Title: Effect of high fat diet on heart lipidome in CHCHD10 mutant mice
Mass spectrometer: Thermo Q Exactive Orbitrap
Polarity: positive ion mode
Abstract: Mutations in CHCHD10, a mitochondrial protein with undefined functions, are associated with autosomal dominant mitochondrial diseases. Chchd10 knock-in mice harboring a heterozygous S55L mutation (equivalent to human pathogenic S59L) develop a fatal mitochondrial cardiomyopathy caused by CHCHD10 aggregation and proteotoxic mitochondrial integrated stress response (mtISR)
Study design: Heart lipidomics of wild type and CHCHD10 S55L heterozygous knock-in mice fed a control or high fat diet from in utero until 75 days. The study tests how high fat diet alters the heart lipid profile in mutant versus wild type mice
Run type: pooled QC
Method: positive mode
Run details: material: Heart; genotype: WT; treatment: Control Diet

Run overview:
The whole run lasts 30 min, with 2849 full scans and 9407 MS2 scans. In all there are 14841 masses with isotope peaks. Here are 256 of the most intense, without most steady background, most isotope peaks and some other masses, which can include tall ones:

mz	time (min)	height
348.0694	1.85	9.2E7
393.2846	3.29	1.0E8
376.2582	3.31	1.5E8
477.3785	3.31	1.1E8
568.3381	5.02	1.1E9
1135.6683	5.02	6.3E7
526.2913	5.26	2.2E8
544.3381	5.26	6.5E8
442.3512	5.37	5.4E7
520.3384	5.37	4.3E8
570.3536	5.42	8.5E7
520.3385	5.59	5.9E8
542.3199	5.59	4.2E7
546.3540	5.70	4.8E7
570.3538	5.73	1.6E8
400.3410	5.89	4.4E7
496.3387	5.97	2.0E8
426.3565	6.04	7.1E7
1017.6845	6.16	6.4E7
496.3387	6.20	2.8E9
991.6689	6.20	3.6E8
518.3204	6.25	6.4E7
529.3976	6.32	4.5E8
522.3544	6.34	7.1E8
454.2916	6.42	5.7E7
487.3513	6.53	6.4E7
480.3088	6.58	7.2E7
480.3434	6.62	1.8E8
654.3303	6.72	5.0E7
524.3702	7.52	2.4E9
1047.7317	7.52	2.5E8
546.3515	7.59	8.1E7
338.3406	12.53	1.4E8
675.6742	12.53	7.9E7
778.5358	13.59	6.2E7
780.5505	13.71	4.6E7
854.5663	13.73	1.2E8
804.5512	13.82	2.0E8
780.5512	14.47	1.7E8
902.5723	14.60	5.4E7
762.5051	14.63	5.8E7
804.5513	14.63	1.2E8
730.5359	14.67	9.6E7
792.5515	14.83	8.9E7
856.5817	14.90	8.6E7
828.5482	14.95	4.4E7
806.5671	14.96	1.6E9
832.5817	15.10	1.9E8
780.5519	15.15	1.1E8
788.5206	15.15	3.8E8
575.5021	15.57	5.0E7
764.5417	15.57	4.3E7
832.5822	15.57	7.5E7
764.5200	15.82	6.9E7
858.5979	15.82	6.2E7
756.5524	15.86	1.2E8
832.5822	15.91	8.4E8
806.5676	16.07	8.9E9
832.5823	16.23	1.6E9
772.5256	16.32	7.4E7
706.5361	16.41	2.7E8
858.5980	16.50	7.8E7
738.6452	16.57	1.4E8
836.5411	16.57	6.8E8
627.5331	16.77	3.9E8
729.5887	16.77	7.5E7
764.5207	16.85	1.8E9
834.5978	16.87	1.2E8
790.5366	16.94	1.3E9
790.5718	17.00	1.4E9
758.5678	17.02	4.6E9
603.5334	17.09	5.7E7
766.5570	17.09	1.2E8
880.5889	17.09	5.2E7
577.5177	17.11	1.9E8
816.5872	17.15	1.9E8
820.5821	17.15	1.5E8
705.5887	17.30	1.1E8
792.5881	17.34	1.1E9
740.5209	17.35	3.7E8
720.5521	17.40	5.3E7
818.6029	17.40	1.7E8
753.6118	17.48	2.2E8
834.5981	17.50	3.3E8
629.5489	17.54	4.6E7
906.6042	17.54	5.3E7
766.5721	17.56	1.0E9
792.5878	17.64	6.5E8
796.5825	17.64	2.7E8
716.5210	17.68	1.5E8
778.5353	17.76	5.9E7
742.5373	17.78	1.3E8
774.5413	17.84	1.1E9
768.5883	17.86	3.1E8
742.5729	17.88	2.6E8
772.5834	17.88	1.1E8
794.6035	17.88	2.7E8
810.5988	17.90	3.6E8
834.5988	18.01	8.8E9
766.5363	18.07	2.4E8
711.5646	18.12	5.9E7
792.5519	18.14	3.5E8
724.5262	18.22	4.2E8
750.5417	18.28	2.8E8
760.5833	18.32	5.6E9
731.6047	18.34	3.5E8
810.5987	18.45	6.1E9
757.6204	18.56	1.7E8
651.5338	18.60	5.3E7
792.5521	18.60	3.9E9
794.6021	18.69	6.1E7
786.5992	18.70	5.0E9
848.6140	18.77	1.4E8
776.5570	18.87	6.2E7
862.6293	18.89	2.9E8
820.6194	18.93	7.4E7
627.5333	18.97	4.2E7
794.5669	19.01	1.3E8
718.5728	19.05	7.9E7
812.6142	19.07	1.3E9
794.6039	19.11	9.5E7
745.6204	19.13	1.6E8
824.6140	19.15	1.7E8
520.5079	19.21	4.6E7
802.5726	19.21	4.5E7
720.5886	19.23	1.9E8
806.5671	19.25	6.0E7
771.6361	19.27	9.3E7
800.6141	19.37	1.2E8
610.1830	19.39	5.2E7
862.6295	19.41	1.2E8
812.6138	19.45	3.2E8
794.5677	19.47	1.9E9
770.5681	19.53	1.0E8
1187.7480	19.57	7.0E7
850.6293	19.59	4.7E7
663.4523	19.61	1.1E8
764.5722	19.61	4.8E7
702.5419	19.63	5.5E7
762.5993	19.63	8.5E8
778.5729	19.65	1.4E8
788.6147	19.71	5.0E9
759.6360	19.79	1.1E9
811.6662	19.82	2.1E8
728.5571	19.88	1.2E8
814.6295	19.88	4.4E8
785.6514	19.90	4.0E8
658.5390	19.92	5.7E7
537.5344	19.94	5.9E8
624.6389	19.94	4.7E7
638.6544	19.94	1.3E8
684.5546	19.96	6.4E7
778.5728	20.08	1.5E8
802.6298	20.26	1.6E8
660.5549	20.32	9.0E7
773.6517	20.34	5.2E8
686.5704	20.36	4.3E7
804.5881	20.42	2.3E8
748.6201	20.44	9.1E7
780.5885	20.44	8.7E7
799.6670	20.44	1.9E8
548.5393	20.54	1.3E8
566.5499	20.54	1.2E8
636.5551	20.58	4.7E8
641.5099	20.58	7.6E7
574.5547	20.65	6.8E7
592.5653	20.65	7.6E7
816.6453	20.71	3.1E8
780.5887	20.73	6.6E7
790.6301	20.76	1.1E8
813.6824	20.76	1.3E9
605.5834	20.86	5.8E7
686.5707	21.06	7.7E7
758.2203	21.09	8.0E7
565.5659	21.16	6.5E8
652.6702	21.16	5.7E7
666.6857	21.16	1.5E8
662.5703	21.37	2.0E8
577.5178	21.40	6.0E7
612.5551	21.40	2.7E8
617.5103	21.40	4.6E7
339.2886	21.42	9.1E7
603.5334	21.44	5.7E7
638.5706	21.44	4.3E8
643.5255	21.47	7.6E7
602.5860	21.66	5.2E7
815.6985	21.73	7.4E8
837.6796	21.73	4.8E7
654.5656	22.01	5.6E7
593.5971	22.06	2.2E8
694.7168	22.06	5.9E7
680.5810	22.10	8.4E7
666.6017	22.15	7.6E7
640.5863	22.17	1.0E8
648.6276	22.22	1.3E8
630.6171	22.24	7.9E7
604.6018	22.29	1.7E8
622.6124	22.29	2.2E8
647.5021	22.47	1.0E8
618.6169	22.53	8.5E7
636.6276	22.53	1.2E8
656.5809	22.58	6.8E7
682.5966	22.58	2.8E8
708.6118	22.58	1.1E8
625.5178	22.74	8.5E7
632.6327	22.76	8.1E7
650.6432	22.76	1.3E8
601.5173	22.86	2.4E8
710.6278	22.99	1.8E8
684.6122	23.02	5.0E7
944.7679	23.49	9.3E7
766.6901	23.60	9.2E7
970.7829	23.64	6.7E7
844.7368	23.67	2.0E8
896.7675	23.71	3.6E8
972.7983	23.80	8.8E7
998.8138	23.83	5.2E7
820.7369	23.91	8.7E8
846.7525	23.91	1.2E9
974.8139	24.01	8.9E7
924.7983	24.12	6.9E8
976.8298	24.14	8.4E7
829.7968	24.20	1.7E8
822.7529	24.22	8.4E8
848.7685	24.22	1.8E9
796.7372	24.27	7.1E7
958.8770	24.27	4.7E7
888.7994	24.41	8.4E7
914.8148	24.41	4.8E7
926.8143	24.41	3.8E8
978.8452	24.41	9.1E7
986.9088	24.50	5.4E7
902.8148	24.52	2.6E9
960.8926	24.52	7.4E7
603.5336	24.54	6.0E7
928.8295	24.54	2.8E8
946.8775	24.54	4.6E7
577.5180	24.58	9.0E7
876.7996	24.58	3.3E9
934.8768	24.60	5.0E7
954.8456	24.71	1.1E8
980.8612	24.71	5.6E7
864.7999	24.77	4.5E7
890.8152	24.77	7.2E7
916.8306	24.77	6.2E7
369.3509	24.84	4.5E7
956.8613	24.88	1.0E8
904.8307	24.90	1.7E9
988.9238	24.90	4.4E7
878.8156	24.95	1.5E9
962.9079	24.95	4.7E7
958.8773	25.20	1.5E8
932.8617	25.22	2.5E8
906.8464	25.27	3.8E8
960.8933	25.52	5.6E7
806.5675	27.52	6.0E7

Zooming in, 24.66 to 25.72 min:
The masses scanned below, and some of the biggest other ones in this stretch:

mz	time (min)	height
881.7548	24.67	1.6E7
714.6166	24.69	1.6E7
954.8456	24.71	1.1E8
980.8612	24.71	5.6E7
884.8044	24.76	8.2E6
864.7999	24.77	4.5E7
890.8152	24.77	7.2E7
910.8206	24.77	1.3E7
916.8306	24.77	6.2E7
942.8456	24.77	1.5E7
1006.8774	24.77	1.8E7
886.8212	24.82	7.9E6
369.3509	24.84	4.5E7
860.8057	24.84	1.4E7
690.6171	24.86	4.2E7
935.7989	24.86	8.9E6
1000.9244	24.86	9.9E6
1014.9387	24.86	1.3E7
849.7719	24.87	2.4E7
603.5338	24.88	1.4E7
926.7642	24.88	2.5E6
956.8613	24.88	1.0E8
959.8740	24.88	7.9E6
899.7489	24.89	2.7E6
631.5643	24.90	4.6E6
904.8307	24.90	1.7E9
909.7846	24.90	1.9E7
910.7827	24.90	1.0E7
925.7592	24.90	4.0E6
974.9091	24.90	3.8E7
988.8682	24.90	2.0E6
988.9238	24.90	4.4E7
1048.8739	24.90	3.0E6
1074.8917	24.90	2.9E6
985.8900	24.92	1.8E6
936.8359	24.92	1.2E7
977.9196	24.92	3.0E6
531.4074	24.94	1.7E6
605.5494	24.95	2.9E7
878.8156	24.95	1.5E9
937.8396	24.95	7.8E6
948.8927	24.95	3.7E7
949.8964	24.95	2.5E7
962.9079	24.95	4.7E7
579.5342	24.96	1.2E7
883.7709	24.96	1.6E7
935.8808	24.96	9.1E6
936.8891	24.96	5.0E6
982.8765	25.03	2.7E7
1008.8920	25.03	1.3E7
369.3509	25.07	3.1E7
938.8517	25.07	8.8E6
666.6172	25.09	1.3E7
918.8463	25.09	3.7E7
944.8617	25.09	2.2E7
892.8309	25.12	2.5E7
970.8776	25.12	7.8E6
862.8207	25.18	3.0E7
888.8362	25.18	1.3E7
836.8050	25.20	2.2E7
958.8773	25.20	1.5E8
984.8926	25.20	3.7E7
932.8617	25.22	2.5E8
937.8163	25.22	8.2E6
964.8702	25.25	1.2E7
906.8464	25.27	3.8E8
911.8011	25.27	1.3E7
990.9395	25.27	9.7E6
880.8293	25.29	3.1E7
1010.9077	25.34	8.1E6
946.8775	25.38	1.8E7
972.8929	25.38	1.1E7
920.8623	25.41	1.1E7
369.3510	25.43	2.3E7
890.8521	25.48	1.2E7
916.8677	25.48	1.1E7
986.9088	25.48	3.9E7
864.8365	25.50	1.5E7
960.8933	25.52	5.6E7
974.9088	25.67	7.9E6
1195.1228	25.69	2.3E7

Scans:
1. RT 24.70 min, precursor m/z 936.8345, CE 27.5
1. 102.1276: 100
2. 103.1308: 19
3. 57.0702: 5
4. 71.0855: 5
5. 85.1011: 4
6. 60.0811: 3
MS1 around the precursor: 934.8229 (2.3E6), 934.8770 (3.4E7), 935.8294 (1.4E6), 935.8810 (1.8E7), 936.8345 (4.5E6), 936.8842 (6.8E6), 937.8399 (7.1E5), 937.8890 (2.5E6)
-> Tentative composition C61H110NO5+. The spectrum may be mixed.
Peak formulas, by exact mass:
m/z 71.0855 C5H11+
m/z 57.0702 C4H9+

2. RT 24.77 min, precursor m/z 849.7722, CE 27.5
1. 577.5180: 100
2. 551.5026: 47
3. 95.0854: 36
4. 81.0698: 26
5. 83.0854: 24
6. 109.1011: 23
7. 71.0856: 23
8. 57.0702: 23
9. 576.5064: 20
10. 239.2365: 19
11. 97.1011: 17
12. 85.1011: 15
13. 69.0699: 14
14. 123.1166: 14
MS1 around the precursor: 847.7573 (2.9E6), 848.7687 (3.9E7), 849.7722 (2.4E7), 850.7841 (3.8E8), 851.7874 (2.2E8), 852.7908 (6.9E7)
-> Tentative composition C53H102NO6+.

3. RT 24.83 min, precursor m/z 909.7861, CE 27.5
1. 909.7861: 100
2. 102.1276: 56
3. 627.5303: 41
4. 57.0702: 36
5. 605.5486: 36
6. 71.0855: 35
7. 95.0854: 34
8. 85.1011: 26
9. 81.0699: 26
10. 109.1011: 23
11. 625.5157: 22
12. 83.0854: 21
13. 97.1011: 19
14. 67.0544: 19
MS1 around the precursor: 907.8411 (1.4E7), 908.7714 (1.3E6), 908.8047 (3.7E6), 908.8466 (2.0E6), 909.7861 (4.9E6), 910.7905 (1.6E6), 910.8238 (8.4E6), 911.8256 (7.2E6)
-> Composition C57H106NaO6+; not identified further. Likely class: Glycerolipids. Another ion of the same compound would help confirm this.
Peak formulas, by exact mass:
m/z 909.7861 C57H106NaO6+ (precursor)
m/z 627.5303 C39H72NaO4+
m/z 625.5157 C39H70NaO4+
m/z 109.1011 C8H13+
m/z 97.1011 C7H13+
m/z 95.0854 C7H11+
m/z 85.1011 C6H13+
m/z 83.0854 C6H11+
m/z 81.0699 C6H9+
m/z 71.0855 C5H11+
m/z 67.0544 C5H7+
m/z 57.0702 C4H9+

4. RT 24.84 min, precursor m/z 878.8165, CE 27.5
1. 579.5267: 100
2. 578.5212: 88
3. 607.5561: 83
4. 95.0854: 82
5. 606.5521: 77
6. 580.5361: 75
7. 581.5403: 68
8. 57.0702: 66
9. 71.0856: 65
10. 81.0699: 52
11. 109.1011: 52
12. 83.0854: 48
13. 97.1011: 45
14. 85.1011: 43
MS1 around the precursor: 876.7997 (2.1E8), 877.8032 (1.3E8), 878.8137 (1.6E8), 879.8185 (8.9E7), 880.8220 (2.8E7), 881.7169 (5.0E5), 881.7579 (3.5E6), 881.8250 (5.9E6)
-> Composition C55H108NO6+; not identified further. Likely class: Glycerolipids.
Peak formulas, by exact mass:
m/z 109.1011 C8H13+
m/z 97.1011 C7H13+
m/z 95.0854 C7H11+
m/z 85.1011 C6H13+
m/z 83.0854 C6H11+
m/z 81.0699 C6H9+
m/z 71.0856 C5H11+
m/z 57.0702 C4H9+

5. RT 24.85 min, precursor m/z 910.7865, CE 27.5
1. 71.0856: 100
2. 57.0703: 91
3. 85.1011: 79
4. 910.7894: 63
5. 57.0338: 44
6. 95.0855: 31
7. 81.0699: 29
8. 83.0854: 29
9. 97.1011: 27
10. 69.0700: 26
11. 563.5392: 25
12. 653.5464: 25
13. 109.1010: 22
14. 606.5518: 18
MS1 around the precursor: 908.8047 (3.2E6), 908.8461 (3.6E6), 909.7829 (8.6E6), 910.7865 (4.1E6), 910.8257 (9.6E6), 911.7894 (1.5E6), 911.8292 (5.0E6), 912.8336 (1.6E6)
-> Tentative composition C57H106NaO6+. The spectrum may be mixed.

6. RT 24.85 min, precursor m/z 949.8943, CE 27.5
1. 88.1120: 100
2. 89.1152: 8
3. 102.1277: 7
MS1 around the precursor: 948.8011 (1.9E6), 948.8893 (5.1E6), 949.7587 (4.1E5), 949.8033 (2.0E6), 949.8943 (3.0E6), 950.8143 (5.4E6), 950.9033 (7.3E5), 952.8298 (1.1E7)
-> Tentative composition C60H118NO6+. The selected precursor is its M+1 isotope peak.

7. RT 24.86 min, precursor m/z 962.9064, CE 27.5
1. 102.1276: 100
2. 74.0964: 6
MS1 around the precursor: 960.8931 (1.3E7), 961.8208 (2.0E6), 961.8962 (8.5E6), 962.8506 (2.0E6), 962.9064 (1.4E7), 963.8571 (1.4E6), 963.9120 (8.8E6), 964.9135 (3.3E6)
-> Tentative composition C61H120NO6+. This scan alone may not settle the call.

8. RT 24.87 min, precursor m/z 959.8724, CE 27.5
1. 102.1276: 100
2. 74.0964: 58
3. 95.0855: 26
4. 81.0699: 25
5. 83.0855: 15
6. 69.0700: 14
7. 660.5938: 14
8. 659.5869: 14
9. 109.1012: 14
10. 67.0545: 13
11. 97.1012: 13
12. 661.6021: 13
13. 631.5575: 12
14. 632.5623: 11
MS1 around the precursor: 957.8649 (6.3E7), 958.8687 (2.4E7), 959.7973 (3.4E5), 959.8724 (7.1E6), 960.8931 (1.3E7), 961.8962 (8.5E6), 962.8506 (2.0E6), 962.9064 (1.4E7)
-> Tentative composition C60H115N2O6+. Another ion of the same compound would help confirm this.
Peak formulas, by exact mass:
m/z 660.5938 C42H78NO4+
m/z 632.5623 C40H74NO4+
m/z 109.1012 C8H13+
m/z 102.1276 C6H16N+
m/z 97.1012 C7H13+
m/z 95.0855 C7H11+
m/z 83.0855 C6H11+
m/z 81.0699 C6H9+
m/z 74.0964 C4H12N+
m/z 69.0700 C5H9+
m/z 67.0545 C5H7+

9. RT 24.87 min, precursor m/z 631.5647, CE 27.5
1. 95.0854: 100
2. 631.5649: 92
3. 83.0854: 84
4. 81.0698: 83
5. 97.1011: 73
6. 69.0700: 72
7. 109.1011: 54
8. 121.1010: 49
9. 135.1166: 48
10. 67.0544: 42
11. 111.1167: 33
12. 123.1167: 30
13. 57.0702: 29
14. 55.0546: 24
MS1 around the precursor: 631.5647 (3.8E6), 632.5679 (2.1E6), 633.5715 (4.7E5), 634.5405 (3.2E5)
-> Composition C41H75O4+; not identified further. Likely class: Glycerolipids.
Peak formulas, by exact mass:
m/z 631.5649 C41H75O4+ (precursor)
m/z 135.1166 C10H15+
m/z 123.1167 C9H15+
m/z 121.1010 C9H13+
m/z 111.1167 C8H15+
m/z 109.1011 C8H13+
m/z 97.1011 C7H13+
m/z 95.0854 C7H11+
m/z 83.0854 C6H11+
m/z 81.0698 C6H9+
m/z 69.0700 C5H9+
m/z 67.0544 C5H7+
m/z 57.0702 C4H9+
m/z 55.0546 C4H7+

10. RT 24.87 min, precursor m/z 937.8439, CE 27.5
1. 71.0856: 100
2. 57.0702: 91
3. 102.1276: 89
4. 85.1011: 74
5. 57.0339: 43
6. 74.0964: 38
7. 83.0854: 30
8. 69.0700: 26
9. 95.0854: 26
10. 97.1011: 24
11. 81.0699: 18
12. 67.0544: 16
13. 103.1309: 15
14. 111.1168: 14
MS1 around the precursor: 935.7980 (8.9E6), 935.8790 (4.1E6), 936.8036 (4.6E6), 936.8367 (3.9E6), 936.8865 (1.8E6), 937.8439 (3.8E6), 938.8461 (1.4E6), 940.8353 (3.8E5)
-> Small ions: 111.1168 C8H15+, 102.1276 C6H16N+, 97.1011 C7H13+, 95.0854 C7H11+, 85.1011 C6H13+, 83.0854 C6H11+, 81.0699 C6H9+, 74.0964 C4H12N+, 71.0856 C5H11+, 69.0700 C5H9+, 67.0544 C5H7+, 57.0702 C4H9+, 57.0339 C3H5O+.

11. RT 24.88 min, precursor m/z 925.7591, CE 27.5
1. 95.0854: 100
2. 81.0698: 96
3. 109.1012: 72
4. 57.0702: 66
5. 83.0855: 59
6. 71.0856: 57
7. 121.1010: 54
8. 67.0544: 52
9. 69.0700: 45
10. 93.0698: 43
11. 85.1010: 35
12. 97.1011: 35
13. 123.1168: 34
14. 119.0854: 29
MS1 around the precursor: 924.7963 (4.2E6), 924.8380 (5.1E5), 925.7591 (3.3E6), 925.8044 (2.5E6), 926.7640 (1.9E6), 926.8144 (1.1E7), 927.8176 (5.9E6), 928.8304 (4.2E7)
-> Elutes with scan 3, and together they fit one molecule, C57H106O6, as [M+Na]+ there and [M+K]+ here. The ion is then C57H106KO6+.
Peak formulas, by exact mass:
m/z 123.1168 C9H15+
m/z 121.1010 C9H13+
m/z 119.0854 C9H11+
m/z 109.1012 C8H13+
m/z 97.1011 C7H13+
m/z 95.0854 C7H11+
m/z 93.0698 C7H9+
m/z 85.1010 C6H13+
m/z 83.0855 C6H11+
m/z 81.0698 C6H9+
m/z 71.0856 C5H11+
m/z 69.0700 C5H9+
m/z 67.0544 C5H7+
m/z 57.0702 C4H9+

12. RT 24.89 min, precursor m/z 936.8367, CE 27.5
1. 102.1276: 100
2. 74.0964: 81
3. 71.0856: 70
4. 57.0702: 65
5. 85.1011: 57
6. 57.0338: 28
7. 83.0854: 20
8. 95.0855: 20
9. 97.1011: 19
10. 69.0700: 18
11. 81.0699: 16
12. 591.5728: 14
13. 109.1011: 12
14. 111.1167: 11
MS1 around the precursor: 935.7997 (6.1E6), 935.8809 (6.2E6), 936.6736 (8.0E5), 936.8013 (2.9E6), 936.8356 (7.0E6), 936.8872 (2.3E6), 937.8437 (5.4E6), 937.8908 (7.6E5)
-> Tentative composition C61H110NO5+.
Peak formulas, by exact mass:
m/z 591.5728 C42H73N+•
m/z 111.1167 C8H15+
m/z 109.1011 C8H13+
m/z 97.1011 C7H13+
m/z 95.0855 C7H11+
m/z 85.1011 C6H13+
m/z 83.0854 C6H11+
m/z 81.0699 C6H9+
m/z 71.0856 C5H11+
m/z 69.0700 C5H9+
m/z 57.0702 C4H9+
m/z 57.0338 C3H5O+

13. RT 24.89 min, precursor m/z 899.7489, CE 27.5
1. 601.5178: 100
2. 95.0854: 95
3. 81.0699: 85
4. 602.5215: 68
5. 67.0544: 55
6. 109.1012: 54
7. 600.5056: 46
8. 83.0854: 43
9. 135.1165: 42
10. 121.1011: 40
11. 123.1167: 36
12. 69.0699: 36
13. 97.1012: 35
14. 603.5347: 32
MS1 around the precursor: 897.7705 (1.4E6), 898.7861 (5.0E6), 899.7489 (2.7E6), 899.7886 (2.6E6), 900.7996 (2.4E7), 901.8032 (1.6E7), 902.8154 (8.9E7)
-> Tentative composition C55H104KO6+.
Peak formulas, by exact mass:
m/z 603.5347 C39H71O4+
m/z 601.5178 C39H69O4+
m/z 135.1165 C10H15+
m/z 123.1167 C9H15+
m/z 121.1011 C9H13+
m/z 109.1012 C8H13+
m/z 97.1012 C7H13+
m/z 95.0854 C7H11+
m/z 83.0854 C6H11+
m/z 81.0699 C6H9+
m/z 69.0699 C5H9+
m/z 67.0544 C5H7+

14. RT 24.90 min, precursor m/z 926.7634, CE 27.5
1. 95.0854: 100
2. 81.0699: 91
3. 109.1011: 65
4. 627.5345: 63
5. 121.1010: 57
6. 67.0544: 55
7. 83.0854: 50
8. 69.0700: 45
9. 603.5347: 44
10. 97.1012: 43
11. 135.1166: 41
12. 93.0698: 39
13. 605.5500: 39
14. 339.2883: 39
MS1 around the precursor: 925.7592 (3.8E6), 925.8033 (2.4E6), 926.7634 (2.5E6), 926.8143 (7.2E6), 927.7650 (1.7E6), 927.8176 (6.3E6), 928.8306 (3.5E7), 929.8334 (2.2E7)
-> Small ions: 135.1166 C10H15+, 121.1010 C9H13+, 109.1011 C8H13+, 97.1012 C7H13+, 95.0854 C7H11+, 93.0698 C7H9+, 83.0854 C6H11+, 81.0699 C6H9+, 69.0700 C5H9+, 67.0544 C5H7+. The spectrum may be mixed.

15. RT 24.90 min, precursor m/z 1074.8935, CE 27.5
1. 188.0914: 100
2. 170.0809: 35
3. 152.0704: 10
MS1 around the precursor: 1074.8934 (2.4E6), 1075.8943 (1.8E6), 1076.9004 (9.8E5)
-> Small ions: 170.0809 C8H12NO3+, 152.0704 C8H10NO2+.

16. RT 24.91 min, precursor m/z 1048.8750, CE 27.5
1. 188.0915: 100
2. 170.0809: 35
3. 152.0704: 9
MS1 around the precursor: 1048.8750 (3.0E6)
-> Small ions: 170.0809 C8H12NO3+, 152.0704 C8H10NO2+.

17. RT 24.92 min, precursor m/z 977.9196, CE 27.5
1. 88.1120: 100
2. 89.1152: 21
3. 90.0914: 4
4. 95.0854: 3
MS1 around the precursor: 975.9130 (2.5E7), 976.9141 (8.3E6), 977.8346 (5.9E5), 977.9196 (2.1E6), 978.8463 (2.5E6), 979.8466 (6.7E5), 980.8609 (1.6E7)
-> Composition C61H121N2O6+; not identified further. Another ion of the same compound would help confirm this.
Peak formulas, by exact mass:
m/z 88.1120 C5H14N+

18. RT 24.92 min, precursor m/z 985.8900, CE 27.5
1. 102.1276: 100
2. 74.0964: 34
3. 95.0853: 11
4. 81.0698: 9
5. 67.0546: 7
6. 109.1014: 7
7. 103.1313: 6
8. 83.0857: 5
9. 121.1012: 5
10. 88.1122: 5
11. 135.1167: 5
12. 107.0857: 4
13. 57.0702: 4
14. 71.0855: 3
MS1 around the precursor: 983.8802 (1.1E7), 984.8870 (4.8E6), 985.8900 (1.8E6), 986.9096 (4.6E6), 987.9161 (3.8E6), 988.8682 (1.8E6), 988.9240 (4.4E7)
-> Tentative composition C62H117N2O6+. Another ion of the same compound would help confirm this.
Peak formulas, by exact mass:
m/z 135.1167 C10H15+
m/z 121.1012 C9H13+
m/z 109.1014 C8H13+
m/z 107.0857 C8H11+
m/z 102.1276 C6H16N+
m/z 95.0853 C7H11+
m/z 88.1122 C5H14N+
m/z 83.0857 C6H11+
m/z 81.0698 C6H9+
m/z 74.0964 C4H12N+
m/z 67.0546 C5H7+
m/z 57.0702 C4H9+

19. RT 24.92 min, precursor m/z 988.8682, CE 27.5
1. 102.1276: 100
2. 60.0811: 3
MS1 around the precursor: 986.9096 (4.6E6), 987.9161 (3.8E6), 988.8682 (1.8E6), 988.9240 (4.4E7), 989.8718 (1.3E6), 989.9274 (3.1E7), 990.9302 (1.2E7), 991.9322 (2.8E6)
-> Tentative composition C65H114NO5+. Another ion of the same compound would help confirm this. The spectrum may be mixed.
Peak formulas, by exact mass:
m/z 102.1276 C6H16N+

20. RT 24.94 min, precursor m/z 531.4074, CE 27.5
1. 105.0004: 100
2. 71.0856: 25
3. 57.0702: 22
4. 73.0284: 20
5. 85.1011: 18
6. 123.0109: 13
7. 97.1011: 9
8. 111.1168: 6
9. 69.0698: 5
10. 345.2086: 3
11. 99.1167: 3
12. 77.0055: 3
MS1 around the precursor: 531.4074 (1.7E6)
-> Likely CCCCCCCCCCCCOC(=O)CCSCCC(=O)OCCCCCCC(O)CCCCC or a close isomer (C30H58O5S, [M+H]+). Likely class: Carboxylic acids and derivatives.
Peak formulas, by exact mass:
m/z 123.0109 C3H7O3S+
m/z 111.1168 C8H15+
m/z 105.0004 C3H5O2S+
m/z 97.1011 C7H13+
m/z 85.1011 C6H13+
m/z 73.0284 C3H5O2+
m/z 71.0856 C5H11+
m/z 69.0698 C5H9+
m/z 57.0702 C4H9+

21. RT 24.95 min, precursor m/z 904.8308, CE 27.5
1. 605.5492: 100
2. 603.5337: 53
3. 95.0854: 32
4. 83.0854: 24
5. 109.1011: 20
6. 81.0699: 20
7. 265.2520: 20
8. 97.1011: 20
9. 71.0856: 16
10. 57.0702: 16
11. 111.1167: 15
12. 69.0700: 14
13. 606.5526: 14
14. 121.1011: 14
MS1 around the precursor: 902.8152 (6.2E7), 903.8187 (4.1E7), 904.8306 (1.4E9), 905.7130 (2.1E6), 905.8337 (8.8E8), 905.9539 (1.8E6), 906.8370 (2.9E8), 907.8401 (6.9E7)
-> Appears at about the same time as scan 3, and the two masses fit one molecule, C57H106O6, as [M+Na]+ there and [M+NH4]+ here. triacylglycerol; TG 54:2; C57H106O6; [M+NH4]+.
Peak formulas, by exact mass:
m/z 605.5492 C39H73O4+
m/z 603.5337 C39H71O4+
m/z 265.2520 C18H33O+
m/z 121.1011 C9H13+
m/z 111.1167 C8H15+
m/z 109.1011 C8H13+
m/z 97.1011 C7H13+
m/z 95.0854 C7H11+
m/z 83.0854 C6H11+
m/z 81.0699 C6H9+
m/z 71.0856 C5H11+
m/z 69.0700 C5H9+
m/z 57.0702 C4H9+

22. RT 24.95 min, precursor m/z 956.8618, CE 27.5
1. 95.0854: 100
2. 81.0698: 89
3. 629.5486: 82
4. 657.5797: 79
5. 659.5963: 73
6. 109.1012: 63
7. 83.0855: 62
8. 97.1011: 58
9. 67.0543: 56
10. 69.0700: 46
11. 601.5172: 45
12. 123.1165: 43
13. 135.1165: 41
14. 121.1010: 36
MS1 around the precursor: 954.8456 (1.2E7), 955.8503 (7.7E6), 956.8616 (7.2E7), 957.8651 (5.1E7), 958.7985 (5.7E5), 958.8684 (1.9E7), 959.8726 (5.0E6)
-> Lipid: TG 58:4 (C61H110O6, [M+NH4]+). Only the total of carbons and double bonds is known.
Peak formulas, by exact mass:
m/z 659.5963 C43H79O4+
m/z 657.5797 C43H77O4+
m/z 629.5486 C41H73O4+
m/z 601.5172 C39H69O4+
m/z 135.1165 C10H15+
m/z 123.1165 C9H15+
m/z 121.1010 C9H13+
m/z 109.1012 C8H13+
m/z 97.1011 C7H13+
m/z 95.0854 C7H11+
m/z 83.0855 C6H11+
m/z 81.0698 C6H9+
m/z 69.0700 C5H9+
m/z 67.0543 C5H7+

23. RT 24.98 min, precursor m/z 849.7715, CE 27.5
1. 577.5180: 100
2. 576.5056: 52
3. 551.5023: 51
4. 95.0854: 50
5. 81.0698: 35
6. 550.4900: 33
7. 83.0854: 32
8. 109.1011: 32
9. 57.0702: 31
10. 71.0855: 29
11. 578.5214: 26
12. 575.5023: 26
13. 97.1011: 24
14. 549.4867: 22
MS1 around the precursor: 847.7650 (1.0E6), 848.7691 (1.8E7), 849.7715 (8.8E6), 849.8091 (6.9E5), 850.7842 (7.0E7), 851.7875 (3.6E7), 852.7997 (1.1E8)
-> Tentative composition C53H102NO6+.

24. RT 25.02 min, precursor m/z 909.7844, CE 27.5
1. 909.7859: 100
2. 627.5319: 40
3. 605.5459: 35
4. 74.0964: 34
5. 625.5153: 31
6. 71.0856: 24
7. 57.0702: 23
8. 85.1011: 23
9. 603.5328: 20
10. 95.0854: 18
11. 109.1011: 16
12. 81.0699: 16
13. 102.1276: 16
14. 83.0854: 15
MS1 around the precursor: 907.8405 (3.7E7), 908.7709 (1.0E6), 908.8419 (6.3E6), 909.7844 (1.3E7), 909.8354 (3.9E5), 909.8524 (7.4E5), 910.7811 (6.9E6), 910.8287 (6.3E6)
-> Comes out with scan 21, and together they fit one molecule, C57H106O6, as [M+NH4]+ there and [M+Na]+ here. So this ion is probably C57H106NaO6+.
Peak formulas, by exact mass:
m/z 909.7859 C57H106NaO6+ (precursor)
m/z 625.5153 C39H70NaO4+
m/z 605.5459 C37H74NaO4+
m/z 109.1011 C8H13+
m/z 95.0854 C7H11+
m/z 85.1011 C6H13+
m/z 83.0854 C6H11+
m/z 81.0699 C6H9+
m/z 71.0856 C5H11+
m/z 57.0702 C4H9+

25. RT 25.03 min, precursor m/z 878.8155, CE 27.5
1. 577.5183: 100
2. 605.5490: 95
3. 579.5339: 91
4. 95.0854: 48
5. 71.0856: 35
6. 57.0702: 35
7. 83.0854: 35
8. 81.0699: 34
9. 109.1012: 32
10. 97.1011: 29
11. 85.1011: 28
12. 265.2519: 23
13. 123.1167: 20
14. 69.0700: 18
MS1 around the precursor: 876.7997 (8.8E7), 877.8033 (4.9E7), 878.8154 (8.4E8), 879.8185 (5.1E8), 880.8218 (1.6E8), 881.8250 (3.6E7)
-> triacylglycerol; TG 52:1; C55H104O6; [M+NH4]+.
Peak formulas, by exact mass:
m/z 605.5490 C39H73O4+
m/z 579.5339 C37H71O4+
m/z 577.5183 C37H69O4+
m/z 265.2519 C18H33O+
m/z 123.1167 C9H15+
m/z 109.1012 C8H13+
m/z 97.1011 C7H13+
m/z 95.0854 C7H11+
m/z 85.1011 C6H13+
m/z 83.0854 C6H11+
m/z 81.0699 C6H9+
m/z 71.0856 C5H11+
m/z 69.0700 C5H9+
m/z 57.0702 C4H9+

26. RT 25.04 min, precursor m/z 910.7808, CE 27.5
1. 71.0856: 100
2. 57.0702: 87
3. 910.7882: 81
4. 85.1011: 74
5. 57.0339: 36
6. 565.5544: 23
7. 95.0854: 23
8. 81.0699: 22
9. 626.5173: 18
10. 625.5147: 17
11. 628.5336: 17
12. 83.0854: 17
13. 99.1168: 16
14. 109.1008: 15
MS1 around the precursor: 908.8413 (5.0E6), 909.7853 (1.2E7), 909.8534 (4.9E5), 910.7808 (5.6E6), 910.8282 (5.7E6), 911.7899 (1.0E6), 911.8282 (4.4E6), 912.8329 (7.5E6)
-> Small ions: 109.1008 C8H13+, 99.1168 C7H15+, 95.0854 C7H11+, 85.1011 C6H13+, 83.0854 C6H11+, 81.0699 C6H9+, 71.0856 C5H11+, 57.0702 C4H9+, 57.0339 C3H5O+. The spectrum may be mixed.

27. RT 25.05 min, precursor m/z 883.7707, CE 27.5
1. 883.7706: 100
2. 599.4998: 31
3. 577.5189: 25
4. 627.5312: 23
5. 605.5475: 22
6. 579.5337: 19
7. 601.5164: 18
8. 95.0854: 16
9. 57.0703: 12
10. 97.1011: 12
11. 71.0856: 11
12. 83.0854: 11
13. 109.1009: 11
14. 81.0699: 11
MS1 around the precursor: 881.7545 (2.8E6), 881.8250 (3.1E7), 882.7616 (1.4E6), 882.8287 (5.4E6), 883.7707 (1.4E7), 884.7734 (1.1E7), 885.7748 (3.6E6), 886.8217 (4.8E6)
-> Elutes with scan 25, and the two masses fit one molecule, C55H104O6, as [M+NH4]+ there and [M+Na]+ here. That would make the ion C55H104NaO6+.
Peak formulas, by exact mass:
m/z 883.7706 C55H104NaO6+ (precursor)
m/z 627.5312 C39H72NaO4+
m/z 599.4998 C37H68NaO4+
m/z 577.5189 C37H69O4+
m/z 109.1009 C8H13+
m/z 97.1011 C7H13+
m/z 95.0854 C7H11+
m/z 83.0854 C6H11+
m/z 81.0699 C6H9+
m/z 71.0856 C5H11+
m/z 57.0703 C4H9+

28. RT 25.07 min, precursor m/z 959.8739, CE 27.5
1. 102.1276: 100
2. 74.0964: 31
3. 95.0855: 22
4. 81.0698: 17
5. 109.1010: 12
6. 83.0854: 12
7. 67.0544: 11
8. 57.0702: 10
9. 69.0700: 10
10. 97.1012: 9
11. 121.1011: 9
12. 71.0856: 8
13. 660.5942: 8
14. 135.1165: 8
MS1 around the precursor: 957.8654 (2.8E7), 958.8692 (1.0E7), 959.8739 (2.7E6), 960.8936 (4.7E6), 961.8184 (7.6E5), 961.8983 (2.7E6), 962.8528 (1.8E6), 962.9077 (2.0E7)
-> Tentative composition C60H115N2O6+. Another ion of the same compound would help confirm this.
Peak formulas, by exact mass:
m/z 135.1165 C10H15+
m/z 121.1011 C9H13+
m/z 109.1010 C8H13+
m/z 102.1276 C6H16N+
m/z 97.1012 C7H13+
m/z 95.0855 C7H11+
m/z 83.0854 C6H11+
m/z 81.0698 C6H9+
m/z 74.0964 C4H12N+
m/z 71.0856 C5H11+
m/z 69.0700 C5H9+
m/z 67.0544 C5H7+
m/z 57.0702 C4H9+

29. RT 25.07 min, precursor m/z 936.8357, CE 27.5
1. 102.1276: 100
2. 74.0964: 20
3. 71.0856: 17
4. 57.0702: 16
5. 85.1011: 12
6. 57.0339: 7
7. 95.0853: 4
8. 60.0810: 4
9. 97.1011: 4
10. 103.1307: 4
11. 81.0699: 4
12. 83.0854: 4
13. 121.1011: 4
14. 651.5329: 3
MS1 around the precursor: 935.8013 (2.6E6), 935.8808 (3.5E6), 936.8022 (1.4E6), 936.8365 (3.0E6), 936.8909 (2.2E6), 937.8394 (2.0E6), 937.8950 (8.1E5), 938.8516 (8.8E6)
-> Tentative composition C61H110NO5+. The spectrum may be mixed.
Peak formulas, by exact mass:
m/z 95.0853 C7H11+
m/z 85.1011 C6H13+
m/z 71.0856 C5H11+
m/z 57.0702 C4H9+
m/z 57.0339 C3H5O+

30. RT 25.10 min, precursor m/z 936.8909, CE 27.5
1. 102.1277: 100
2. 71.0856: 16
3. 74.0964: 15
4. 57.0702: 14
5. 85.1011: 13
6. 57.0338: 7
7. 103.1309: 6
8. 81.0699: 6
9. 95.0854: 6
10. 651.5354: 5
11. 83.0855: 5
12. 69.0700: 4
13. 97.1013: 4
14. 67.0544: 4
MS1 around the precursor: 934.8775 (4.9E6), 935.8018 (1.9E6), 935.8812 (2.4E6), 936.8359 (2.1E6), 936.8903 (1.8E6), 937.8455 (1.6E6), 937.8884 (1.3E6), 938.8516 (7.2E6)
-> Tentative composition C59H118NO6+. The spectrum may be mixed.
Peak formulas, by exact mass:
m/z 95.0854 C7H11+
m/z 85.1011 C6H13+
m/z 83.0855 C6H11+
m/z 81.0699 C6H9+
m/z 71.0856 C5H11+
m/z 69.0700 C5H9+
m/z 57.0702 C4H9+
m/z 57.0338 C3H5O+

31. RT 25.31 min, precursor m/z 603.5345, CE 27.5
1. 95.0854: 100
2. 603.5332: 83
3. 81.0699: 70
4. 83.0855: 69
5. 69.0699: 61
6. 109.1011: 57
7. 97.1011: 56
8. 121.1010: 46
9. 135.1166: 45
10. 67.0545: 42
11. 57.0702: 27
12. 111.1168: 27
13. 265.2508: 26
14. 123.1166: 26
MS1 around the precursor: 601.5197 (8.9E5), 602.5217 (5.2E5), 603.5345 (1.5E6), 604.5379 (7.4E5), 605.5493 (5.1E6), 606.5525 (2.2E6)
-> C39H71O4+; most likely C39H72O5 as [M+H-H2O]+. No structure assigned. Likely class: Glycerolipids.
Peak formulas, by exact mass:
m/z 603.5332 C39H71O4+ (precursor)
m/z 135.1166 C10H15+
m/z 123.1166 C9H15+
m/z 121.1010 C9H13+
m/z 111.1168 C8H15+
m/z 109.1011 C8H13+
m/z 97.1011 C7H13+
m/z 95.0854 C7H11+
m/z 83.0855 C6H11+
m/z 81.0699 C6H9+
m/z 69.0699 C5H9+
m/z 67.0545 C5H7+
m/z 57.0702 C4H9+

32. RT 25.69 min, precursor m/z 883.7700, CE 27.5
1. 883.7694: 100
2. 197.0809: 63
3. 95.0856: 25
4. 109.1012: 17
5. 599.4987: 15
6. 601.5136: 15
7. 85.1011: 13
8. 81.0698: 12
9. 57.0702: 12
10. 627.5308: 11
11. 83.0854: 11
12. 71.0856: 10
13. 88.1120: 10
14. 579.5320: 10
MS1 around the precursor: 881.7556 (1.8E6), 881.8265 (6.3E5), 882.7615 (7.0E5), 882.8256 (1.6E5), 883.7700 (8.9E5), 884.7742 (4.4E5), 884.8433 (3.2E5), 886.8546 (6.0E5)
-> This mass peaks at the same time as that of scan 25, and together they fit one molecule, C55H104O6, as [M+NH4]+ there and [M+Na]+ here. Without that clue: Small ions: 109.1012 C8H13+, 95.0856 C7H11+, 88.1120 C5H14N+, 85.1011 C6H13+, 83.0854 C6H11+, 81.0698 C6H9+, 71.0856 C5H11+, 57.0702 C4H9+.

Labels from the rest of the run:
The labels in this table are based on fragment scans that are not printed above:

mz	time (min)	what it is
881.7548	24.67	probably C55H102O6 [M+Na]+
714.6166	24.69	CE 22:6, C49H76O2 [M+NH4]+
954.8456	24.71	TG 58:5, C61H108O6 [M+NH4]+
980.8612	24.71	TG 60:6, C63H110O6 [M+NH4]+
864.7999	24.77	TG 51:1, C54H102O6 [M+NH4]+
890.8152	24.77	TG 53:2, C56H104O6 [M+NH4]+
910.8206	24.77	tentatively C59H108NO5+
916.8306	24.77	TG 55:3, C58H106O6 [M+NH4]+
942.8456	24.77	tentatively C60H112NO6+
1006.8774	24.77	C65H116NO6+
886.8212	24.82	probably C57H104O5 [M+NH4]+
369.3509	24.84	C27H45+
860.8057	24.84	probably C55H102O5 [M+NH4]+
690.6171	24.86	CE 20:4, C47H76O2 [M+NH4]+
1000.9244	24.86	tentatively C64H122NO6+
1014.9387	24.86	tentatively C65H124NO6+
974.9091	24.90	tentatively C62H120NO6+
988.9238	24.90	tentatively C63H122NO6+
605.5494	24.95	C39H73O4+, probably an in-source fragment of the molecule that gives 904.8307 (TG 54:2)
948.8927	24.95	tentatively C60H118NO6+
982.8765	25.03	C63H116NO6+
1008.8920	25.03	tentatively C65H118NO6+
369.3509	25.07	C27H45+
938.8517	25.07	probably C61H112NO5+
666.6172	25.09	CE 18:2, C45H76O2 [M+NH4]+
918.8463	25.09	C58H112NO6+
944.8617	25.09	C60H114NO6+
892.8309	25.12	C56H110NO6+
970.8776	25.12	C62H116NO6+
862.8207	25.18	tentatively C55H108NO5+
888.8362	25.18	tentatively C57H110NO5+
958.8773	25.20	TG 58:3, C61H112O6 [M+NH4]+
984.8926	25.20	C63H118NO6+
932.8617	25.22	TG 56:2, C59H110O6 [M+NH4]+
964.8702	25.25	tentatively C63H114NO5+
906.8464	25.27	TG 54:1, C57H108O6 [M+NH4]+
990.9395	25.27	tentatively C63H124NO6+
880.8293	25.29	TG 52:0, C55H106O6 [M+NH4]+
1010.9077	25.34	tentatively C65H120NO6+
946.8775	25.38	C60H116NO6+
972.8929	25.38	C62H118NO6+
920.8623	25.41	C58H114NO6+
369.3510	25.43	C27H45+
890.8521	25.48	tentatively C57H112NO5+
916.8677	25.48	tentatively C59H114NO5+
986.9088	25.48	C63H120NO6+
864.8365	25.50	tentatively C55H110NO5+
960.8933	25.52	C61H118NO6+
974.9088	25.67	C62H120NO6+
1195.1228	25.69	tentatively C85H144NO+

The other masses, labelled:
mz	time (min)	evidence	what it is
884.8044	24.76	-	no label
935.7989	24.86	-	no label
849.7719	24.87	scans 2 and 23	perhaps an isotope peak of C53H102NO6+
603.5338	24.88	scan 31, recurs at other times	probably C39H72O5 [M+H-H2O]+ (perhaps background, or a peak's tail)
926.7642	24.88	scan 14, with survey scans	probably an isotope peak of 925.7592
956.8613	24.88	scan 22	TG 58:4, C61H110O6 [M+NH4]+
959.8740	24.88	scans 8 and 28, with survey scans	probably an isotope peak of 956.8613, and not the ion that its scan alone suggests
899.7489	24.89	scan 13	tentatively C55H104KO6+
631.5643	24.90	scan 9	C41H75O4+
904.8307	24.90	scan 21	TG 54:2, C57H106O6 [M+NH4]+
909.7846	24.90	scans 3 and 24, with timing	probably [M+Na]+ of the molecule that gives 904.8307 (TG 54:2)
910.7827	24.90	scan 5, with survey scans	probably an isotope peak of 909.7846
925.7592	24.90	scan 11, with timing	probably [M+K]+ of the molecule that gives 904.8307 (TG 54:2)
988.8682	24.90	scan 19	tentatively C65H114NO5+ (the spectrum may be mixed)
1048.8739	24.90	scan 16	no label
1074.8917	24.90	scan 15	no label
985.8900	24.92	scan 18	tentatively C62H117N2O6+
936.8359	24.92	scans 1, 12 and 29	tentatively C61H110NO5+ (the spectrum may be mixed)
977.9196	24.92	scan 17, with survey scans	probably an isotope peak of 974.9091, and not the ion that its scan alone suggests
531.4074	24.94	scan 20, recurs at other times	likely CCCCCCCCCCCCOC(=O)CCSCCC(=O)OCCCCCCC(O)CCCCC or an isomer, C30H58O5S [M+H]+, usually a lab contaminant (perhaps background, or a peak's tail)
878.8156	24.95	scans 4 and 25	TG 52:1, C55H104O6 [M+NH4]+
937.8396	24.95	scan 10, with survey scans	probably an isotope peak of 936.8359
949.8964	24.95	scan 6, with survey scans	probably an isotope peak of 948.8927
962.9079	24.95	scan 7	tentatively C61H120NO6+
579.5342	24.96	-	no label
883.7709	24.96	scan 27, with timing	probably [M+Na]+ of the molecule that gives 878.8156 (TG 52:1)
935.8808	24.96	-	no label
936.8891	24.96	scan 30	tentatively C59H118NO6+ (the spectrum may be mixed)
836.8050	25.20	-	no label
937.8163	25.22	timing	probably [M+Na]+ of the molecule that gives 932.8617 (TG 56:2)
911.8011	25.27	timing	probably [M+Na]+ of the molecule that gives 906.8464 (TG 54:1)

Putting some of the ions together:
- At 24.90 min, 4 masses probably come from one molecule, TG 54:2 (C57H106O6): 904.8307 [M+NH4]+, 909.7846 [M+Na]+, 925.7592 [M+K]+ and 605.5494 fragment.
- At 24.95 min, 2 masses probably come from one molecule, TG 52:1 (C55H104O6): 878.8156 [M+NH4]+ and 883.7709 [M+Na]+.
- At 25.22 min, 2 masses probably come from one molecule, TG 56:2 (C59H110O6): 932.8617 [M+NH4]+ and 937.8163 [M+Na]+.
- At 25.27 min, 2 masses probably come from one molecule, TG 54:1 (C57H108O6): 906.8464 [M+NH4]+ and 911.8011 [M+Na]+.